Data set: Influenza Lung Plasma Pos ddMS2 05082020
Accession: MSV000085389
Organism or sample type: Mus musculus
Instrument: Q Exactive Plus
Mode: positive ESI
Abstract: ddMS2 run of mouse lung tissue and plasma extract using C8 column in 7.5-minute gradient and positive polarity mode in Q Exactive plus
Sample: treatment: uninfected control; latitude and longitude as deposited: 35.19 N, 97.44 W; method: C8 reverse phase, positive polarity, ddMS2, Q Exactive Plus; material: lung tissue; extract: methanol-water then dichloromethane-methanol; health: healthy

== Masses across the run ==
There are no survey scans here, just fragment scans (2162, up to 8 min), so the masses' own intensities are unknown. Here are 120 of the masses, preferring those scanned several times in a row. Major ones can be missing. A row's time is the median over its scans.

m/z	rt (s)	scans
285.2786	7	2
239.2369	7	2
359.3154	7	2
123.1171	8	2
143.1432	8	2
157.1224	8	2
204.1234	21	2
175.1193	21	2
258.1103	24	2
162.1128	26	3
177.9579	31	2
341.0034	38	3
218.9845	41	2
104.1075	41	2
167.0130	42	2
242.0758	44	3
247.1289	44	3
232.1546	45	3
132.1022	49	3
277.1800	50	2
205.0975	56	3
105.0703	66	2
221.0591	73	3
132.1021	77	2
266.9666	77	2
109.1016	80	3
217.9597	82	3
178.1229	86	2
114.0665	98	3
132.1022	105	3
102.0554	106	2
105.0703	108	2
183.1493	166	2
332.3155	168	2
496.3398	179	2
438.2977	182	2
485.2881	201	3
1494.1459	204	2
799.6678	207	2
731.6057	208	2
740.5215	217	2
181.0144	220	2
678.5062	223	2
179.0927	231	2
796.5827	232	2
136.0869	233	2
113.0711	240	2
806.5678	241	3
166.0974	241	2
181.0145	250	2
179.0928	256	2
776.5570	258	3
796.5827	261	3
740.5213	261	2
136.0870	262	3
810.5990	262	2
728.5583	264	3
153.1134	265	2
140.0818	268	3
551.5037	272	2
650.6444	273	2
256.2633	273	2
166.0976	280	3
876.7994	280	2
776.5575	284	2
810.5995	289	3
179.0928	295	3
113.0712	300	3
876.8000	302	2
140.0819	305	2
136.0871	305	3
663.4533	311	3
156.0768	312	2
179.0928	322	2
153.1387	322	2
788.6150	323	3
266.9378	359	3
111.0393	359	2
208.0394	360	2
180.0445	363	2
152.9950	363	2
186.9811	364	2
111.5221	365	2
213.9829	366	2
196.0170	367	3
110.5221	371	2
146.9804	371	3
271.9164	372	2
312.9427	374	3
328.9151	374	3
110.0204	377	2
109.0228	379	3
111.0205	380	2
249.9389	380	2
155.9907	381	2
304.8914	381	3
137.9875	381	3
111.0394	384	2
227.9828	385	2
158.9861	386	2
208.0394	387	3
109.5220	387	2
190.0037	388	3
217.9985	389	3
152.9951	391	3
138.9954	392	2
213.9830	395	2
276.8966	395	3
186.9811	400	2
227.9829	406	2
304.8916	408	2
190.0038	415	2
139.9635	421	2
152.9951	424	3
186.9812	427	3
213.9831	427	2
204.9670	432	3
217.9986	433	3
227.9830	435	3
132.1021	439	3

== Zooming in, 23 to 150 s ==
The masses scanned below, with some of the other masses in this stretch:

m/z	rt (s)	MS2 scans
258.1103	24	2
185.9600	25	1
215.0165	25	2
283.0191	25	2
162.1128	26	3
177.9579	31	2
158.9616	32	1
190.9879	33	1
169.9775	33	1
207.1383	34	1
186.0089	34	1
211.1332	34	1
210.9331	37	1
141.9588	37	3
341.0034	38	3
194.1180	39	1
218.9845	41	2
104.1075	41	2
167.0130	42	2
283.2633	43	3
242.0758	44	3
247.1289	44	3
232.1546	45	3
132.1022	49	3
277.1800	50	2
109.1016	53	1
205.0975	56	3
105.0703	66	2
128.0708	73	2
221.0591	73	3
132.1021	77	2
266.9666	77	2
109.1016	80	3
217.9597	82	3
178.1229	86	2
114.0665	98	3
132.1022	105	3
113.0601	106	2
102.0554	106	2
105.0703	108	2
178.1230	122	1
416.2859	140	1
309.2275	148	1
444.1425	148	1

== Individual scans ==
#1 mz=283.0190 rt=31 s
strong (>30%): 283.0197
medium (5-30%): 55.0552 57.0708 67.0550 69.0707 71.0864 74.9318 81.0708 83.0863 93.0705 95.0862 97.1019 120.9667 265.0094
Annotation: Mass differences fit H2O to 265.0094, C6H10O5 to 120.9667. By mass alone: 81.0708 C6H9+, 71.0864 C5H11+, 69.0707 C5H9+, 67.0550 C5H7+, 57.0708 C4H9+, 55.0552 C4H7+. Formula candidates: C10H12BrN4O+, score 0.41.

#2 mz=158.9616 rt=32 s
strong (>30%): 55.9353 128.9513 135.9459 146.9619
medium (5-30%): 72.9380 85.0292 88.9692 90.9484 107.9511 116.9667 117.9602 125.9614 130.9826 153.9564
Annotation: Likely salt cluster ion.

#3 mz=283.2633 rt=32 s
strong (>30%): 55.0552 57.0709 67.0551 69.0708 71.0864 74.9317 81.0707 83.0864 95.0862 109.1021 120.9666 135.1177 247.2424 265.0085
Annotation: C18H35O2+; most likely C18H34O2 as [M+H]+. No structure assigned.
Peaks:
- 135.1177 C10H15+
- 109.1021 C8H13+
- 95.0862 C7H11+
- 83.0864 C6H11+
- 81.0707 C6H9+
- 71.0864 C5H11+
- 69.0708 C5H9+
- 67.0551 C5H7+
- 57.0709 C4H9+
- 55.0552 C4H7+

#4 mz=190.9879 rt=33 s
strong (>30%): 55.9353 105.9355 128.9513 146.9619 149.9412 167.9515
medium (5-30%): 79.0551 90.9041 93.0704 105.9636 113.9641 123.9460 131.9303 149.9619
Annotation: Likely inorganic or metal-containing ion.

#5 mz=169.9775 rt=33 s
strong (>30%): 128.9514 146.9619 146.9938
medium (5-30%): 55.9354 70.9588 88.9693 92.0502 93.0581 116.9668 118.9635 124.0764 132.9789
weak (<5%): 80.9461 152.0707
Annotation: Likely inorganic or metal-containing ion.

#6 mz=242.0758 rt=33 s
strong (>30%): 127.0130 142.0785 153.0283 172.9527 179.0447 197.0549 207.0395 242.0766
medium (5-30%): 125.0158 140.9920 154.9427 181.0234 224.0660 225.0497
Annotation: Mass differences fit NH3 to 225.0497, H2O to 224.0660, H2O + NH3 to 207.0395, CH3NO to 197.0549.

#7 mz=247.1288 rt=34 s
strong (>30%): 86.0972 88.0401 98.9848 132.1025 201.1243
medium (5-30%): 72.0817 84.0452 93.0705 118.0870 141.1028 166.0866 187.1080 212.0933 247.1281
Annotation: Tentatively aspartylleucine, CC(C)CC(NC(=O)C(N)CC(=O)O)C(=O)O or a related isomer (C10H18N2O5, [M+H]+). Class: Carboxylic acids and derivatives.
Peaks:
- 247.1281 precursor
- 212.0933 C10H14NO4+ (loss of H2O + NH3)
- 201.1243 C9H17N2O3+ (loss of CH2O2)
- 187.1080 C8H15N2O3+ (loss of C2H4O2)
- 166.0866 C9H12NO2+
- 141.1028 C7H13N2O+
- 132.1025 C6H14NO2+
- 118.0870 C5H12NO2+
- 93.0705 C7H9+
- 88.0401 C3H6NO2+
- 86.0972 C5H12N+
- 84.0452 C4H6NO+
- 72.0817 C4H10N+

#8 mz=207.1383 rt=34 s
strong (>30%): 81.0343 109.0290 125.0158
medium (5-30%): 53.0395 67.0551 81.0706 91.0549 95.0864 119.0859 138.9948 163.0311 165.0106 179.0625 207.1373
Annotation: Ion formula probably C13H19O2+. The call may need more than this one scan.
Peaks:
- 207.1373 precursor
- 119.0859 C9H11+ (loss of C4H8O2)
- 109.0290 C6H5O2+ (loss of C7H14)
- 95.0864 C7H11+
- 91.0549 C7H7+
- 81.0706 C6H9+
- 81.0343 C5H5O+
- 67.0551 C5H7+
- 53.0395 C4H5+

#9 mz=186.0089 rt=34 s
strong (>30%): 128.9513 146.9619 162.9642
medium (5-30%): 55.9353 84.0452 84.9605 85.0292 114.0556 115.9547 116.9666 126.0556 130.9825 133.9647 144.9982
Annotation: Likely inorganic or metal-containing ion.

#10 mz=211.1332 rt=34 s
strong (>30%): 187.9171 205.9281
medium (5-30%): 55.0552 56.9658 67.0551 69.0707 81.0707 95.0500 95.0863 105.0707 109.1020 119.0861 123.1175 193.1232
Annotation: C12H19O3+; most likely C12H18O3 as [M+H]+. No structure assigned. Some main peaks are unassigned, so the spectrum may be mixed.

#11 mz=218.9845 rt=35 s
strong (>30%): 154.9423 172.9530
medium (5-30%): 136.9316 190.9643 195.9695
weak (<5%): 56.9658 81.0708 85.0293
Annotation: Likely inorganic or metal-containing ion.

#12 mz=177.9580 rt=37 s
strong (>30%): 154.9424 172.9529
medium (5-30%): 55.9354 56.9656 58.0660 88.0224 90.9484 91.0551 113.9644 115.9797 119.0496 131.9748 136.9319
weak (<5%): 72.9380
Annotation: Likely inorganic or metal-containing ion.

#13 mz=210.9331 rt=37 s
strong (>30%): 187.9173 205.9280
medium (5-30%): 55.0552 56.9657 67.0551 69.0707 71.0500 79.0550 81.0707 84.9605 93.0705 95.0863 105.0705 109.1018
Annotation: Likely iron adduct ion: FeC7H2NO2Na+. A better scan would help confirm this.

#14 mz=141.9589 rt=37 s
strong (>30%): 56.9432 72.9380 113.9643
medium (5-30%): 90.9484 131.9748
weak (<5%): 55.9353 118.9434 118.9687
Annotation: Likely inorganic or metal-containing ion.

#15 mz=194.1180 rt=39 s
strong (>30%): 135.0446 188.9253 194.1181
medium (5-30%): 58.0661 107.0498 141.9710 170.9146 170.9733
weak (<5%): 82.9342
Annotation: Tentatively (4-carboxyphenyl)methyl-trimethylazanium, C[N+](C)(C)Cc1ccc(C(=O)O)cc1 or a related isomer (C11H16NO2, [M]+).
Peaks:
- 194.1181 precursor
- 135.0446 C8H7O2+ (loss of C3H9N)
- 107.0498 C7H7O+ (loss of C4H9NO)
- 58.0661 C3H8N+
Possible structures for C11H16NO2 [M]+ (probability):
- (4-carboxyphenyl)methyl-trimethylazanium, C[N+](C)(C)Cc1ccc(C(=O)O)cc1: 0.46
- (3-carboxyphenyl)methyl-trimethylazanium, C[N+](C)(C)Cc1cccc(C(=O)O)c1: 0.03
- not listed: 0.51

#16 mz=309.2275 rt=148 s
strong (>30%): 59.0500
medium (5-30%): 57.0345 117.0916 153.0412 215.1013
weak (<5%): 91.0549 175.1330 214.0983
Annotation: C15H33O6+; most likely C15H32O6 as [M+H]+. No structure assigned. Class: Organooxygen compounds.
Peaks:
- 153.0412 C4H9O6+
- 117.0916 C6H13O2+
- 59.0500 C3H7O+
- 57.0345 C3H5O+
Possible structures for C15H32O6 [M+H]+ (probability):
- PPG (5), CC(O)COC(C)COC(C)COC(C)COC(C)CO: 0.28
- CC(O)COCC(C)OC(C)COCC(C)OC(C)CO: 0.08
- CC(O)COC(C)COCC(C)OCC(C)OCC(C)O: 0.04
- OCCCOCCCOCCCOCCCOCCCO: 0.03
- not listed: 0.57

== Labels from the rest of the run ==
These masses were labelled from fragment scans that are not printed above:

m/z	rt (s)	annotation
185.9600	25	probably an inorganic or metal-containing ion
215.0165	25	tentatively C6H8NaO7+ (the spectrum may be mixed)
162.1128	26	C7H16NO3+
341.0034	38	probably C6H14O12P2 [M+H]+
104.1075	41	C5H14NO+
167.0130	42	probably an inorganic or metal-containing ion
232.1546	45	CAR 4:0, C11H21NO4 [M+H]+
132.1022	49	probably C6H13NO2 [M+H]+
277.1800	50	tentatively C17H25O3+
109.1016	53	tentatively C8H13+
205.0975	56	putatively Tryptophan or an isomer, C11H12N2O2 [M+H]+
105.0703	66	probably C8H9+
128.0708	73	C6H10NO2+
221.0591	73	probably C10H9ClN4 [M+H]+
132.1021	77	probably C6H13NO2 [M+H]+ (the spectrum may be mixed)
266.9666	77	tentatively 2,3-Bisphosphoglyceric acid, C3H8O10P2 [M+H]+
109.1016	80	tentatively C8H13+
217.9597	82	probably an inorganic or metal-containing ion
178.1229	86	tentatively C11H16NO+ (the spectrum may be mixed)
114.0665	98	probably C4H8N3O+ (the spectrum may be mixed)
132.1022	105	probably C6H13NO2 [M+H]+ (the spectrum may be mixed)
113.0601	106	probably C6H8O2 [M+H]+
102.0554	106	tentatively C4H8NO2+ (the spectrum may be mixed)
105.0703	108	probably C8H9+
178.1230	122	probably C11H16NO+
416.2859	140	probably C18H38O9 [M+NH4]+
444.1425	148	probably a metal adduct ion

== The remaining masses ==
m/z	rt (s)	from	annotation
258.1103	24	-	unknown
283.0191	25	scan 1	unknown
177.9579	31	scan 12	probably an inorganic or metal-containing ion
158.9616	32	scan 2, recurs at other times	probably a salt cluster ion (perhaps background, or a peak's tail)
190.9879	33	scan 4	probably an inorganic or metal-containing ion
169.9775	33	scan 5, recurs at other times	probably an inorganic or metal-containing ion (perhaps background, or a peak's tail)
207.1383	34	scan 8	tentatively C13H19O2+
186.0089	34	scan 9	probably an inorganic or metal-containing ion
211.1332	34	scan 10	probably C12H18O3 [M+H]+ (the spectrum may be mixed)
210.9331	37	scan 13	probably an iron adduct ion
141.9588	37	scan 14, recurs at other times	probably an inorganic or metal-containing ion (perhaps background, or a peak's tail)
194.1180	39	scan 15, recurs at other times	tentatively (4-carboxyphenyl)methyl-trimethylazanium or an isomer, C11H16NO2 [M]+, usually a lab contaminant (perhaps background, or a peak's tail)
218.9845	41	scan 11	probably an inorganic or metal-containing ion
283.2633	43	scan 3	probably C18H34O2 [M+H]+
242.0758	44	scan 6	unknown
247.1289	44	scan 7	tentatively aspartylleucine or an isomer, C10H18N2O5 [M+H]+
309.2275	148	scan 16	probably C15H32O6 [M+H]+